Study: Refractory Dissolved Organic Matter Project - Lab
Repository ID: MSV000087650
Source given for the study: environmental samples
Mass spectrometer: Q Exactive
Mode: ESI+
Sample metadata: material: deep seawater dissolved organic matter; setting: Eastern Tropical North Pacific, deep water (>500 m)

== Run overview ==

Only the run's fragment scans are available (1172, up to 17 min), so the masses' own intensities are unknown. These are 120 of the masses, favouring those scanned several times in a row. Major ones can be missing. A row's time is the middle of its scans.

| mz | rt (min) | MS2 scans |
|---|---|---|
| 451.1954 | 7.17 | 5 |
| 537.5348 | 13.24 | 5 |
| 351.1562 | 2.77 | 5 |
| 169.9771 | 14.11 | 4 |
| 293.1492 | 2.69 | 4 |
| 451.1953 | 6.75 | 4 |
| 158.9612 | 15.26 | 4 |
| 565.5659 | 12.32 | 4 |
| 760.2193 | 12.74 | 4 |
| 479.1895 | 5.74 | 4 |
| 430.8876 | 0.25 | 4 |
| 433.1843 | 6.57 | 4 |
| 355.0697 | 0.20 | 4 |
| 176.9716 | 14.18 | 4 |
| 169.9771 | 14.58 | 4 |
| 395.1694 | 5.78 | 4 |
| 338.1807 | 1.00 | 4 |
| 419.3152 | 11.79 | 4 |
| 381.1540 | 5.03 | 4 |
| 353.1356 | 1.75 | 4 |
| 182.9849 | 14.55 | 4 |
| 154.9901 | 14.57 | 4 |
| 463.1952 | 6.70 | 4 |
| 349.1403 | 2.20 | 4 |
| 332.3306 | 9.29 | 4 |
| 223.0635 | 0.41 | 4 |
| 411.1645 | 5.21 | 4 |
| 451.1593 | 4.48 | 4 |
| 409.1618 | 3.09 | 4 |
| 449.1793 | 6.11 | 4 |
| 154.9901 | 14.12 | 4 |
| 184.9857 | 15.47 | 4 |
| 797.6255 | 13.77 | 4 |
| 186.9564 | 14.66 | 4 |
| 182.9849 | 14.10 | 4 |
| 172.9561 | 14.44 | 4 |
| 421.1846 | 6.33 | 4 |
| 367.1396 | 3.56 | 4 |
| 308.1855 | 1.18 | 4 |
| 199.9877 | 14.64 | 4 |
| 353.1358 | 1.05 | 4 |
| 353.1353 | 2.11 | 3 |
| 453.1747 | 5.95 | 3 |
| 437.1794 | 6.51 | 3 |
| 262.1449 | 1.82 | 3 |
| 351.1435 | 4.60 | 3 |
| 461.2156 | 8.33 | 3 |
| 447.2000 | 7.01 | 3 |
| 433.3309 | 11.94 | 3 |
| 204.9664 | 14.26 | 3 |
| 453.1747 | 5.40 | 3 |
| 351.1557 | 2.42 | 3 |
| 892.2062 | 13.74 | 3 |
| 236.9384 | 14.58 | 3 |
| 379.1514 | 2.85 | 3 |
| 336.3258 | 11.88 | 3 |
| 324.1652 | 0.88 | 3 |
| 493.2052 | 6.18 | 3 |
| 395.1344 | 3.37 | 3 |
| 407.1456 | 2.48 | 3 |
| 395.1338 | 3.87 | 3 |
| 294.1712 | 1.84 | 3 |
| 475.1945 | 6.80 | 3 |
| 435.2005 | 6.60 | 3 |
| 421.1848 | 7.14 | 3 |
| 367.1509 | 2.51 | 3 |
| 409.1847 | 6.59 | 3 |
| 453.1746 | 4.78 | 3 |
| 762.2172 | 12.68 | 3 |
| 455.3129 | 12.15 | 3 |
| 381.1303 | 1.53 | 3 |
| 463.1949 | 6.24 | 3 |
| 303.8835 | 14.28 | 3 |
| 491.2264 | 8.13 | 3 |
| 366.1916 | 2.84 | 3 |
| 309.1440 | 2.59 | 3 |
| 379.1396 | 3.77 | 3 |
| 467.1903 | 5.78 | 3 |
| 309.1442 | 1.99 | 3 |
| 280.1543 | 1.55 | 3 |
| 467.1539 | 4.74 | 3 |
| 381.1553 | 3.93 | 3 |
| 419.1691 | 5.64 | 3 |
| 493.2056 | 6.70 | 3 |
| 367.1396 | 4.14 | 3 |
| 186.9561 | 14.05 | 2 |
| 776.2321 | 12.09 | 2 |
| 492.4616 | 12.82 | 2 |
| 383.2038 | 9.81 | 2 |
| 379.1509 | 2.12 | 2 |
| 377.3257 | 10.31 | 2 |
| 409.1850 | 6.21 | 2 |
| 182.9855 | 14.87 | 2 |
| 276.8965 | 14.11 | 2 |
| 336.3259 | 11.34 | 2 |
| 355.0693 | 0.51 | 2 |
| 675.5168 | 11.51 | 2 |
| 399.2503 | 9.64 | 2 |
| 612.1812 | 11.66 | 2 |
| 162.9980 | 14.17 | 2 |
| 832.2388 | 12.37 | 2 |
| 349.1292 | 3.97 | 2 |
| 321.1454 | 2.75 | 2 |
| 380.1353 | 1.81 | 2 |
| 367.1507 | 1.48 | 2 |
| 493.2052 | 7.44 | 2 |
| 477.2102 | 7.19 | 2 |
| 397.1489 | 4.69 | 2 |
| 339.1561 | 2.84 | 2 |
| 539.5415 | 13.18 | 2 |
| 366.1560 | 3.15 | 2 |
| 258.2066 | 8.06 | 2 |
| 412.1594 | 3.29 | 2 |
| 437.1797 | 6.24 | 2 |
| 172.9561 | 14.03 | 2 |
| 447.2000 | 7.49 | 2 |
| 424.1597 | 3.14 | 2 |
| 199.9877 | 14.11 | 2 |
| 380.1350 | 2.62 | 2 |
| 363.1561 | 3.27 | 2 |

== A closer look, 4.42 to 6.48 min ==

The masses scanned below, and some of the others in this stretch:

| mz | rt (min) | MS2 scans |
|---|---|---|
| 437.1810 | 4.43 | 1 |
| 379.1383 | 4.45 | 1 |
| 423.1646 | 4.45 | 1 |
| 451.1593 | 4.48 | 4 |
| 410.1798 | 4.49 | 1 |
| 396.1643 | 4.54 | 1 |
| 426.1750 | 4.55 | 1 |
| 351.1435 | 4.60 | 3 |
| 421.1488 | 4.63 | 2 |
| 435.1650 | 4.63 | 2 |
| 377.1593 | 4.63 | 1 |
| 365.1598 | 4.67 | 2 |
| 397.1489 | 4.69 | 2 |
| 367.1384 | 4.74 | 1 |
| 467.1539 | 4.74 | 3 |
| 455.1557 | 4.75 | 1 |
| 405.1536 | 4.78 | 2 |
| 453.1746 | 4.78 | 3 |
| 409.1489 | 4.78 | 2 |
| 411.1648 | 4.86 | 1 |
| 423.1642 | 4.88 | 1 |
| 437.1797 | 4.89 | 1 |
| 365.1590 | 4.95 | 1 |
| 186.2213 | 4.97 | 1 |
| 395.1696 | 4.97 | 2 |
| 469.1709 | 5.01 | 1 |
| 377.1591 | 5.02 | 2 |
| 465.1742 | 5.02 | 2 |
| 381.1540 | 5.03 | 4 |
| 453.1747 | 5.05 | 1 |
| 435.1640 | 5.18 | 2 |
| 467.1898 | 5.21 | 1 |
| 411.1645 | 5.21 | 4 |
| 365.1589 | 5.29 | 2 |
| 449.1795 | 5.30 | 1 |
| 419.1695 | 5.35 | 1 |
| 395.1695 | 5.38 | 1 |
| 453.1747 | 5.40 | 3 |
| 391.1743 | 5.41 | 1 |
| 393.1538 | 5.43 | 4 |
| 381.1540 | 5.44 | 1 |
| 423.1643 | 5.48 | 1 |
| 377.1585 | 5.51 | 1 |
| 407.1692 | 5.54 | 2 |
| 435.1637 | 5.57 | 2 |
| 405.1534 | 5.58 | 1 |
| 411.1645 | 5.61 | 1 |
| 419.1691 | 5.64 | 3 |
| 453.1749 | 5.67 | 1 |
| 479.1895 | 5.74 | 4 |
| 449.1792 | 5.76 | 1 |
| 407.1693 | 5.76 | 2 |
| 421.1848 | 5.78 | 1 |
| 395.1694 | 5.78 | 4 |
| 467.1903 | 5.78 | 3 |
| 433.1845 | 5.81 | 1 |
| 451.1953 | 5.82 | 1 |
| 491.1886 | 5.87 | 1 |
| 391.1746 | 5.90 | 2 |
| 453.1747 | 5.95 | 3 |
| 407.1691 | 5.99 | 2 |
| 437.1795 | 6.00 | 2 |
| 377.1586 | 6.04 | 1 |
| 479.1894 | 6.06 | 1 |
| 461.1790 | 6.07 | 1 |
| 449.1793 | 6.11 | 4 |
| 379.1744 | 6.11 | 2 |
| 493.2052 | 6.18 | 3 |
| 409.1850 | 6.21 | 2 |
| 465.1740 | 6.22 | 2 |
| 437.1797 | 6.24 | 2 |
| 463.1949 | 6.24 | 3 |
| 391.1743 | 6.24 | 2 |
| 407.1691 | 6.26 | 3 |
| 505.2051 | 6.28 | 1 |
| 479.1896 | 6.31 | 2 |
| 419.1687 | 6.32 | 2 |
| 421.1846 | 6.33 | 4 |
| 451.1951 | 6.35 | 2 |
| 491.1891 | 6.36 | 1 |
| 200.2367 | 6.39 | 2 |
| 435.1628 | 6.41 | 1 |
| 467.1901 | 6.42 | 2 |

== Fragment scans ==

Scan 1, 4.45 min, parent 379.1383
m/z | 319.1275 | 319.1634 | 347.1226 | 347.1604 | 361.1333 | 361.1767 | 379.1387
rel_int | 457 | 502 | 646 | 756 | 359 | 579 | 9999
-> The ion is C19H23O8+. A better scan would help confirm this.

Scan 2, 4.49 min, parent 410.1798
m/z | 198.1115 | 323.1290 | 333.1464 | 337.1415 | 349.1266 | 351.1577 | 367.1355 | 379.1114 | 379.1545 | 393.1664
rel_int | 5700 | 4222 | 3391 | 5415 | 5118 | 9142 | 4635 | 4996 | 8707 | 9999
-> Ion formula probably C20H28NO8+. This ion alone may not settle the call.

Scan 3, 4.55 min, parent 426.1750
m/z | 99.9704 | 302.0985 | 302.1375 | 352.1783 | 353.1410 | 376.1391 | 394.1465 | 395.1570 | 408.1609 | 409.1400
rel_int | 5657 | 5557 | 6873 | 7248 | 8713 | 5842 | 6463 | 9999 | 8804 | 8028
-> Ion formula probably C20H28NO9+. This ion alone may not settle the call.

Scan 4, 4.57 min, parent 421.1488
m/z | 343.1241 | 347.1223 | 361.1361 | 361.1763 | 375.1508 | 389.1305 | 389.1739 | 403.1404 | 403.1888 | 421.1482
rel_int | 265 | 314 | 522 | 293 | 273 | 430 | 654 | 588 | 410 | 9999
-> Ion formula probably C21H25O9+. A better scan would help confirm this.

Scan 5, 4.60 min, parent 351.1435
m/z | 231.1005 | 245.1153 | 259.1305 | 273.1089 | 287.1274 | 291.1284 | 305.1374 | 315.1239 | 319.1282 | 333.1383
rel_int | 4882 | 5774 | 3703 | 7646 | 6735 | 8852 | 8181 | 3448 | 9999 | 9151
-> Mass differences fit CH2O2 to 305.1374, CH2O2 + H2O to 287.1274. No formula scored well. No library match.

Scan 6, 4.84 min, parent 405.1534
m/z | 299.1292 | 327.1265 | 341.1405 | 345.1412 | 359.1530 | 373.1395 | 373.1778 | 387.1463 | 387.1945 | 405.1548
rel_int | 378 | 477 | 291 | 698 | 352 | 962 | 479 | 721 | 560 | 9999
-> The ion is C21H25O8+. A better scan would help confirm this.

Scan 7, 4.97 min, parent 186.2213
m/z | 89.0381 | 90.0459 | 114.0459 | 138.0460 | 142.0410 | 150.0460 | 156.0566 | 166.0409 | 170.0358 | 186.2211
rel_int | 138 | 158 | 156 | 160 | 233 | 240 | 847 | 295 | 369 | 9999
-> Ion formula probably C12H28N+. The call may need more than this one scan.

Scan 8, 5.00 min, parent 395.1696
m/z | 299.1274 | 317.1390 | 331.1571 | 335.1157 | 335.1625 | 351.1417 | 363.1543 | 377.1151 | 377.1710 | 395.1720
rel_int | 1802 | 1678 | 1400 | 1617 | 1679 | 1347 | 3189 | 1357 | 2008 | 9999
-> C20H27O8+; most likely C20H26O8 as [M+H]+. No structure assigned.

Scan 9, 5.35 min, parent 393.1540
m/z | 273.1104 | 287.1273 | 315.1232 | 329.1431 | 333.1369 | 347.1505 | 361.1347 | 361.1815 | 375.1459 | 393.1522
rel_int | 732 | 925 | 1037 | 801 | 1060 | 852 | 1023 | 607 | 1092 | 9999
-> The ion is C20H25O8+. A better scan would help confirm this.

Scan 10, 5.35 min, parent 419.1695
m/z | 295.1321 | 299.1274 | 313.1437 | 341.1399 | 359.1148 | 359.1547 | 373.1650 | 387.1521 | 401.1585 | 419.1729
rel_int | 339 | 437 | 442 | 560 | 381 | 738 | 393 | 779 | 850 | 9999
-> Mass differences fit H2O to 401.1585. No formula scored well. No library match.

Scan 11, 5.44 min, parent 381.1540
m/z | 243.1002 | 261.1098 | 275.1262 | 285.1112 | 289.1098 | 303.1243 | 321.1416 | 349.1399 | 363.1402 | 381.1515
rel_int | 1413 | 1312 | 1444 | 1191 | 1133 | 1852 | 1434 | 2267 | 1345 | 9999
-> C19H25O8+; most likely C19H24O8 as [M+H]+. No structure assigned.

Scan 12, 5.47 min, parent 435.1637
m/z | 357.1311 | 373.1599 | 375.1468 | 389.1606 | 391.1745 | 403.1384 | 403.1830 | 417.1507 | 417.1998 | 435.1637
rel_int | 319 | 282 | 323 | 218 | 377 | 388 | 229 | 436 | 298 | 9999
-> Ion formula probably C22H27O9+.

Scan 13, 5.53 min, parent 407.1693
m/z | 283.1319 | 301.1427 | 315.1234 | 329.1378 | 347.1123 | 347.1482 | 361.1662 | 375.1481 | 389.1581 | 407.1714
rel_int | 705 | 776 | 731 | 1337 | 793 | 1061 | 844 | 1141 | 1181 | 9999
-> Mass differences fit H2O to 389.1581, C2H4O2 to 347.1482. No formula scored well. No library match.

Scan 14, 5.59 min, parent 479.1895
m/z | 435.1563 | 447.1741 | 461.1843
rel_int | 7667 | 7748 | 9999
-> The ion is C24H31O10+. A better scan would help confirm this.

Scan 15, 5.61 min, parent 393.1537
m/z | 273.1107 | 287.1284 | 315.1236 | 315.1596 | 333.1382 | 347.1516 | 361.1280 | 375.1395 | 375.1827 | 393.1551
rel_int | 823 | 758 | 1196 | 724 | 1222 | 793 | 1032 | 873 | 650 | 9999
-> The ion is C20H25O8+. A better scan would help confirm this.

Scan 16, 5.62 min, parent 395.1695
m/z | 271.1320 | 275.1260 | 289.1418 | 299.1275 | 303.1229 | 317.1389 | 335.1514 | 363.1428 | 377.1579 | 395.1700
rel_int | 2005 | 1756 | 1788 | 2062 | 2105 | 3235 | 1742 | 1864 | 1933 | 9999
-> C20H27O8+; most likely C20H26O8 as [M+H]+. No structure assigned.
Assigned peaks:
- 395.1700 C20H27O8+ (precursor)
- 377.1579 C20H25O7+ (loss of H2O)
- 363.1428 C19H23O7+ (loss of CH4O)
- 303.1229 C17H19O5+ (loss of C3H8O3)
- 299.1275 C18H19O4+
- 289.1418 C17H21O4+ (loss of C3H6O4)
- 275.1260 C16H19O4+ (loss of C4H8O4)
- 271.1320 C17H19O3+ (loss of C3H8O5)

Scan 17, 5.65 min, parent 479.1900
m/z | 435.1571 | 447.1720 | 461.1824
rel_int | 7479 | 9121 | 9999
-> The ion is C24H31O10+. A better scan would help confirm this.

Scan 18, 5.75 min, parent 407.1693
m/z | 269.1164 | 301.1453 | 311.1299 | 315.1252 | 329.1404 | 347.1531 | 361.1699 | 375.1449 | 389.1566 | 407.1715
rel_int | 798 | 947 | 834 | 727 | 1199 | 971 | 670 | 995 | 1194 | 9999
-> No formula scored well. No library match.

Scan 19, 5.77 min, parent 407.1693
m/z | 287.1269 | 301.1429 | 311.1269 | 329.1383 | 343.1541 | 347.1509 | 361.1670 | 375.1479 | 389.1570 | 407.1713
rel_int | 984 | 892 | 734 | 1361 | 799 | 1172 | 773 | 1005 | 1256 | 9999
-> Mass differences fit H2O to 389.1570. No formula scored well. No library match.

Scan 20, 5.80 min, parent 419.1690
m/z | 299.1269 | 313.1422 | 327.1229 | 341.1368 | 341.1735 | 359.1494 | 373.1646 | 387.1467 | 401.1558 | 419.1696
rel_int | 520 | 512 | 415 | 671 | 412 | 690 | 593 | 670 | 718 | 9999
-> Ion formula probably C22H27O8+.
Assigned peaks:
- 419.1696 C22H27O8+ (precursor)
- 373.1646 C21H25O6+ (loss of CH2O2)
- 341.1735 C21H25O4+ (loss of CH2O4)
- 341.1368 C20H21O5+ (loss of C2H6O3)
- 327.1229 C19H19O5+ (loss of C3H8O3)
- 313.1422 C19H21O4+ (loss of C3H6O4)
- 299.1269 C18H19O4+ (loss of C4H8O4)

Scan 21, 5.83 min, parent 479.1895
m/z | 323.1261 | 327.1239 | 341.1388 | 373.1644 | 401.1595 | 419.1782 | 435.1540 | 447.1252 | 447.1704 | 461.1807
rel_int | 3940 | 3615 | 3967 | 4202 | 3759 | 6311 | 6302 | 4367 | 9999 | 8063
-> Ion formula probably C24H31O10+. A better scan would help confirm this.

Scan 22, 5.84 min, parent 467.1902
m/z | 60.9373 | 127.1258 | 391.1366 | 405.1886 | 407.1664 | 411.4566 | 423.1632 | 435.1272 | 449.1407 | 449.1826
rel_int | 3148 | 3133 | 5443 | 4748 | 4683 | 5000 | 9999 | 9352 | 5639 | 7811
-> Ion formula probably C23H31O10+. A better scan would help confirm this.

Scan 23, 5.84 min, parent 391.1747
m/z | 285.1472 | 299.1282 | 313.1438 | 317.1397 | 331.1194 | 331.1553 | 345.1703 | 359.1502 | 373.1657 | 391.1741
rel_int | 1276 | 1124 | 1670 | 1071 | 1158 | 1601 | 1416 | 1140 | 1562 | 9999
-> C21H27O7+; most likely C21H26O7 as [M+H]+. No structure assigned.

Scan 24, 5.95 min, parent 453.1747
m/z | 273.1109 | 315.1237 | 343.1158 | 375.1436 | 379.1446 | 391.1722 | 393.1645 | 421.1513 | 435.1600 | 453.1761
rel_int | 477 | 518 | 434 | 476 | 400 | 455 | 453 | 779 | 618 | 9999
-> Ion formula probably C22H29O10+.
Assigned peaks:
- 453.1761 C22H29O10+ (precursor)
- 391.1722 C21H27O7+ (loss of CH2O3)
- 375.1436 C20H23O7+ (loss of C2H6O3)
- 343.1158 C19H19O6+
- 273.1109 C16H17O4+ (loss of C6H12O6)

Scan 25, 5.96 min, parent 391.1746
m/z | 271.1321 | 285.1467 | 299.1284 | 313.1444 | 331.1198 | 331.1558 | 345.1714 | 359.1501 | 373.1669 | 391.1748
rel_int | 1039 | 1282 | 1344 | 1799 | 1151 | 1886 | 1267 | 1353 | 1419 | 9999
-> The ion is C21H27O7+. A better scan would help confirm this.

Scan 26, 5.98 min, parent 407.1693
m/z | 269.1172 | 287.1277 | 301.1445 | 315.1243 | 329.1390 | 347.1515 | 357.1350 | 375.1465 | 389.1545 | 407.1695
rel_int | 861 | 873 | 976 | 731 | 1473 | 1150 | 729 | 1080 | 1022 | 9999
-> C21H27O8+; most likely C21H26O8 as [M+H]+. No structure assigned.

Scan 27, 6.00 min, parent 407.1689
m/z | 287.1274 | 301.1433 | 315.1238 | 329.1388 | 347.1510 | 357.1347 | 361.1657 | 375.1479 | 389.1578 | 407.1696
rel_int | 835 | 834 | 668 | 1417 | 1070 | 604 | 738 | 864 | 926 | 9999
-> C21H27O8+; most likely C21H26O8 as [M+H]+. No structure assigned.
Assigned peaks:
- 407.1696 C21H27O8+ (precursor)
- 389.1578 C21H25O7+ (loss of H2O)
- 301.1433 C18H21O4+ (loss of C3H6O4)
- 287.1274 C17H19O4+ (loss of C4H8O4)

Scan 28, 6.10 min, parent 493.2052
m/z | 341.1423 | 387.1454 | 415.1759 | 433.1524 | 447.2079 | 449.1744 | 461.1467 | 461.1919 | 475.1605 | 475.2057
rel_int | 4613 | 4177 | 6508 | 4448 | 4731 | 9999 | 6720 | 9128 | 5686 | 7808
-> Ion formula probably C25H33O10+. A better scan would help confirm this.

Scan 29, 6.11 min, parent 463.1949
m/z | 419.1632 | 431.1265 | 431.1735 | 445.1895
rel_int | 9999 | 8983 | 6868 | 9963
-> The ion is C24H31O9+. A better scan would help confirm this.

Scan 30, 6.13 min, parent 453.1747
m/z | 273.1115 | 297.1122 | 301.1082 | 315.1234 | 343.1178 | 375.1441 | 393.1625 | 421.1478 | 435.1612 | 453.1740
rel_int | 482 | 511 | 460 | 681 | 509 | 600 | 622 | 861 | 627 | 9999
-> C22H29O10+; most likely C22H28O10 as [M+H]+. No structure assigned.
Assigned peaks:
- 453.1740 C22H29O10+ (precursor)
- 421.1478 C21H25O9+ (loss of CH4O)
- 375.1441 C20H23O7+ (loss of C2H6O3)
- 343.1178 C19H19O6+
- 273.1115 C16H17O4+ (loss of C6H12O6)

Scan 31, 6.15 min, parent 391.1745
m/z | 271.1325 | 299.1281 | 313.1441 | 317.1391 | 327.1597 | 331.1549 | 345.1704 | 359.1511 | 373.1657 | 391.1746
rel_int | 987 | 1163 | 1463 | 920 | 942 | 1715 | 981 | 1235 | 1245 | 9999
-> C21H27O7+; most likely C21H26O7 as [M+H]+. No structure assigned.

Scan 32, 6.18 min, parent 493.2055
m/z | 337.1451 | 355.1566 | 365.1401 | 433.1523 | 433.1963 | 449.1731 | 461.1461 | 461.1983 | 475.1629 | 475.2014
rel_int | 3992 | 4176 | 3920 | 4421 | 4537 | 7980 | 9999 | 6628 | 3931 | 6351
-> Ion formula probably C25H33O10+. A better scan would help confirm this.

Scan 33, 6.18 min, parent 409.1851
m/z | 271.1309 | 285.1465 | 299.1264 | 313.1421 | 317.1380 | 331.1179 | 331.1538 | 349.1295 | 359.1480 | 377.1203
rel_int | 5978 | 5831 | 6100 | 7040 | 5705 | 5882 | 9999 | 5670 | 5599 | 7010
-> C21H29O8+; most likely C21H28O8 as [M+H]+. No structure assigned.
Assigned peaks:
- 359.1480 C20H23O6+
- 331.1538 C19H23O5+ (loss of C2H6O3)
- 331.1179 C18H19O6+
- 317.1380 C18H21O5+ (loss of C3H8O3)
- 313.1421 C19H21O4+
- 299.1264 C18H19O4+
- 285.1465 C18H21O3+ (loss of C3H8O5)
- 271.1309 C17H19O3+ (loss of C4H10O5)

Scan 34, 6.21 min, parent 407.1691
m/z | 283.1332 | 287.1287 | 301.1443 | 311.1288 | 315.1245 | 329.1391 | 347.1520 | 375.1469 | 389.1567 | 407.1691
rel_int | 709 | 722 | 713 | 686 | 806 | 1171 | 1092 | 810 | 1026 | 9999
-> C21H27O8+; most likely C21H26O8 as [M+H]+. No structure assigned.

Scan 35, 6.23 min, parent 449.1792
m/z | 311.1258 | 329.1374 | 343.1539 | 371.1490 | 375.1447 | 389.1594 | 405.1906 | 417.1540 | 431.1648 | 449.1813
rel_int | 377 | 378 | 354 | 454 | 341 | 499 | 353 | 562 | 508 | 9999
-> Ion formula probably C23H29O9+.
Assigned peaks:
- 449.1813 C23H29O9+ (precursor)
- 417.1540 C22H25O8+ (loss of CH4O)
- 405.1906 C22H29O7+ (loss of CO2)
- 389.1594 C21H25O7+ (loss of C2H4O2)
- 371.1490 C21H23O6+ (loss of C2H6O3)
- 343.1539 C20H23O5+ (loss of C3H6O4)
- 329.1374 C19H21O5+ (loss of C4H8O4)
- 311.1258 C19H19O4+ (loss of C4H10O5)

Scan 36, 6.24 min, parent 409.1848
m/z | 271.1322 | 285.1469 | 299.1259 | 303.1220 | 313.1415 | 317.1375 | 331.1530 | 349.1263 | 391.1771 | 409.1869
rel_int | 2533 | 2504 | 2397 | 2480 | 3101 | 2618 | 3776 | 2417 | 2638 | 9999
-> C21H29O8+; most likely C21H28O8 as [M+H]+. No structure assigned.
Assigned peaks:
- 409.1869 C21H29O8+ (precursor)
- 349.1263 C18H21O7+ (loss of C3H8O)
- 331.1530 C19H23O5+ (loss of C2H6O3)
- 317.1375 C18H21O5+ (loss of C3H8O3)
- 313.1415 C19H21O4+
- 303.1220 C17H19O5+ (loss of C4H10O3)
- 299.1259 C18H19O4+
- 285.1469 C18H21O3+ (loss of C3H8O5)
- 271.1322 C17H19O3+ (loss of C4H10O5)

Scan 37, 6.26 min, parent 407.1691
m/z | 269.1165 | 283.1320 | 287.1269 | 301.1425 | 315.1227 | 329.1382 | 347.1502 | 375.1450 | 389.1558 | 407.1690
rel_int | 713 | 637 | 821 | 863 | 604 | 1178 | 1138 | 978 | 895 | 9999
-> C21H27O8+; most likely C21H26O8 as [M+H]+. No structure assigned.
Assigned peaks:
- 407.1690 C21H27O8+ (precursor)
- 329.1382 C19H21O5+ (loss of C2H6O3)
- 315.1227 C18H19O5+ (loss of C3H8O3)
- 301.1425 C18H21O4+ (loss of C3H6O4)
- 287.1269 C17H19O4+ (loss of C4H8O4)
- 283.1320 C18H19O3+ (loss of C3H8O5)
- 269.1165 C17H17O3+ (loss of C4H10O5)

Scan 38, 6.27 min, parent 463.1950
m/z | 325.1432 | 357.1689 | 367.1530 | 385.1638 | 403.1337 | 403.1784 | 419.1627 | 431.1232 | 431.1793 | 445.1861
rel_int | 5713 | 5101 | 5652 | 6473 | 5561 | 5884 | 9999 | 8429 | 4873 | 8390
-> The ion is C24H31O9+.
Assigned peaks:
- 445.1861 C24H29O8+ (loss of H2O)
- 385.1638 C22H25O6+ (loss of C2H6O3)
- 367.1530 C22H23O5+
- 357.1689 C21H25O5+ (loss of C3H6O4)
- 325.1432 C20H21O4+ (loss of C4H10O5)
Possible structures for C24H30O9 [M+H]+ (probability):
- COC(=O)C1CC(OC(C)=O)C(=O)C2C1(C)CCC1C(=O)OC(C(O)c3ccco3)CC12C, p=0.29
- COC(=O)C1CC(OC(C)=O)C(=O)C2C1(C)CCC1C(=O)OC(c3ccoc3CO)CC12C, p=0.19
- something else, p=0.52

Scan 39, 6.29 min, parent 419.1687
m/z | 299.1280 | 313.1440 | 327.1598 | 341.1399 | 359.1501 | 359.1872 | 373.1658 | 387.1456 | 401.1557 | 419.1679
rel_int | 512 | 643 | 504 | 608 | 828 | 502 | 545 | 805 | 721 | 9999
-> Ion formula probably C22H27O8+.

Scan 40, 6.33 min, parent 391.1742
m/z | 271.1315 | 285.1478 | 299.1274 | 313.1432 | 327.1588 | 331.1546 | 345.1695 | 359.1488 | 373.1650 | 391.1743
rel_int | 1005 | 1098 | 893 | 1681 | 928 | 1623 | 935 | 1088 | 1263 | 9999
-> Appears at about the same time as scan 33, and the two masses fit one molecule, C21H28O8, as [M+H]+ there and [M+H-H2O]+ here. That would make the ion C21H27O7+.
Assigned peaks:
- 391.1743 C21H27O7+ (precursor)
- 359.1488 C20H23O6+ (loss of CH4O)
- 345.1695 C20H25O5+ (loss of CH2O2)
- 327.1588 C20H23O4+ (loss of CH2O2 + H2O)
- 313.1432 C19H21O4+ (loss of C2H6O3)
- 299.1274 C18H19O4+ (loss of C3H8O3)
- 285.1478 C18H21O3+ (loss of C3H6O4)
- 271.1315 C17H19O3+ (loss of C4H8O4)

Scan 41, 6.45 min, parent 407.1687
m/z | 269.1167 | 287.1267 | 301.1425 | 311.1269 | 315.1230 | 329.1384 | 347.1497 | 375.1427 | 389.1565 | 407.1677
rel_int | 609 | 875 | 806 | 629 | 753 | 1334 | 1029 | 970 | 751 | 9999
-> C21H27O8+; most likely C21H26O8 as [M+H]+. No structure assigned.
Assigned peaks:
- 407.1677 C21H27O8+ (precursor)
- 389.1565 C21H25O7+ (loss of H2O)
- 375.1427 C20H23O7+ (loss of CH4O)
- 329.1384 C19H21O5+ (loss of C2H6O3)
- 315.1230 C18H19O5+ (loss of C3H8O3)
- 311.1269 C19H19O4+
- 301.1425 C18H21O4+ (loss of C3H6O4)
- 287.1267 C17H19O4+ (loss of C4H8O4)
- 269.1167 C17H17O3+ (loss of C4H10O5)

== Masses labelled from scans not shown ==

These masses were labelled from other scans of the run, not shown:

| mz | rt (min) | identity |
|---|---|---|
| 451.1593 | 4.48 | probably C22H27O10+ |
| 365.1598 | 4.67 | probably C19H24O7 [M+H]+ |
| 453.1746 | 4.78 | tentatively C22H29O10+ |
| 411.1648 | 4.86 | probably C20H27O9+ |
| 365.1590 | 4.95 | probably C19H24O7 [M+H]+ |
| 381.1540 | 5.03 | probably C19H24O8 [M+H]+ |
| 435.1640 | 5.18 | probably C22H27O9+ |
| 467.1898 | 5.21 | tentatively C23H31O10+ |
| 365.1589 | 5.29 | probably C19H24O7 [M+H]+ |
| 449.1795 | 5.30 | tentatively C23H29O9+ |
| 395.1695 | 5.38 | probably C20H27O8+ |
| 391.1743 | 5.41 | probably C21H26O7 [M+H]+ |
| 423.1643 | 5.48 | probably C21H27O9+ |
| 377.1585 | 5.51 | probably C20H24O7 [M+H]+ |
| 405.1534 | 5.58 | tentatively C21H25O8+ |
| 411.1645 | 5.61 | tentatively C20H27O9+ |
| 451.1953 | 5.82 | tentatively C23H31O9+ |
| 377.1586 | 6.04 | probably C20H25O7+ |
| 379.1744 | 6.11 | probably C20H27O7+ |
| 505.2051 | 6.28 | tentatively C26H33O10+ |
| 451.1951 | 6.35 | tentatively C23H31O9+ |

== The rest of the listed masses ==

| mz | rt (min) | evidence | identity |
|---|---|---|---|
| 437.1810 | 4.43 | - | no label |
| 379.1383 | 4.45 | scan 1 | probably C19H23O8+ |
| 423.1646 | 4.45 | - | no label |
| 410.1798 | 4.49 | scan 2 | tentatively C20H28NO8+ |
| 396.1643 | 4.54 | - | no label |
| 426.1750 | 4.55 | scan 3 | tentatively C20H28NO9+ |
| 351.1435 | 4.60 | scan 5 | no label |
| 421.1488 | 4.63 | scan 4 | tentatively C21H25O9+ |
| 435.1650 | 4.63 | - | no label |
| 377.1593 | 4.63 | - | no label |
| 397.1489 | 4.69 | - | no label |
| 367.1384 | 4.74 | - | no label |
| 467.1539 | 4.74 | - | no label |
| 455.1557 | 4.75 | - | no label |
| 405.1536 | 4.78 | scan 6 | probably C21H25O8+ |
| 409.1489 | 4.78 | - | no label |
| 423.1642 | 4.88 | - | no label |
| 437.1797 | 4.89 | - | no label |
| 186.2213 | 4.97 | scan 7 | tentatively C12H28N+ |
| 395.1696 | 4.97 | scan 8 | probably C20H26O8 [M+H]+ |
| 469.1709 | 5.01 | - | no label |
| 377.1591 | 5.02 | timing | probably [M+H-H2O]+ of the molecule that gives 395.1696 (C20H26O8) |
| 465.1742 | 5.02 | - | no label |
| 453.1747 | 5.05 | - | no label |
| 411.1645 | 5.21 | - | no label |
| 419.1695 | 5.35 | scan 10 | no label |
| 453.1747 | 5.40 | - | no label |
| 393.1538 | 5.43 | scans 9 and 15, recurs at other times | probably C20H25O8+ (perhaps background, or a peak's tail) |
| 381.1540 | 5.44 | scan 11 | probably C19H24O8 [M+H]+ |
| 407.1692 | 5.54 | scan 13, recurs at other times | no label (perhaps background, or a peak's tail) |
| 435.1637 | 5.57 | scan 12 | tentatively C22H27O9+ |
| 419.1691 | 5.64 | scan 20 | tentatively C22H27O8+ |
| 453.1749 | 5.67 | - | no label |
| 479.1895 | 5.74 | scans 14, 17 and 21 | probably C24H31O10+ |
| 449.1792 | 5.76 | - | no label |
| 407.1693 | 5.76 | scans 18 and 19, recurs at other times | no label (perhaps background, or a peak's tail) |
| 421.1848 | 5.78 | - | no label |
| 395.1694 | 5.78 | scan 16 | probably C20H26O8 [M+H]+ |
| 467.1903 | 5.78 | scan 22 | tentatively C23H31O10+ |
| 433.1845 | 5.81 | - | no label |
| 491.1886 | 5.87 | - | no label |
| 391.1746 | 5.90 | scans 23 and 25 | probably C21H26O7 [M+H]+ |
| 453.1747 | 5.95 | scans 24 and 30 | probably C22H28O10 [M+H]+ |
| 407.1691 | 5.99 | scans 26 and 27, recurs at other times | probably C21H26O8 [M+H]+ (perhaps background, or a peak's tail) |
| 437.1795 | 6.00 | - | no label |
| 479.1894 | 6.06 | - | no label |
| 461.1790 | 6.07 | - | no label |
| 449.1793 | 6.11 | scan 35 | tentatively C23H29O9+ |
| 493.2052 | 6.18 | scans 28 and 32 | tentatively C25H33O10+ |
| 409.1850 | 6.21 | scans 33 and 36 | probably C21H28O8 [M+H]+ |
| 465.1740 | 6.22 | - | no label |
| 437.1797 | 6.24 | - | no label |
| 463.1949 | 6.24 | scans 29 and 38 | probably C24H31O9+ |
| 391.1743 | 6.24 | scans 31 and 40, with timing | probably [M+H-H2O]+ of the molecule that gives 409.1850 (C21H28O8) |
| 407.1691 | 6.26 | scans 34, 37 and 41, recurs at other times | probably C21H26O8 [M+H]+ (perhaps background, or a peak's tail) |
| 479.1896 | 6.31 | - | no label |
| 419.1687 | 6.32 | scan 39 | tentatively C22H27O8+ |
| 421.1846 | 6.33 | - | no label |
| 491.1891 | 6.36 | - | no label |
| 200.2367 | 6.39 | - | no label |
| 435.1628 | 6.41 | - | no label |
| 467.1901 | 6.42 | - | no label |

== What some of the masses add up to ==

- At 4.97 min, 2 masses probably come from one molecule, C20H26O8: 395.1696 [M+H]+ and 377.1591 [M+H-H2O]+.
- At 6.21 min, 2 masses probably come from one molecule, C21H28O8: 409.1850 [M+H]+ and 391.1743 [M+H-H2O]+.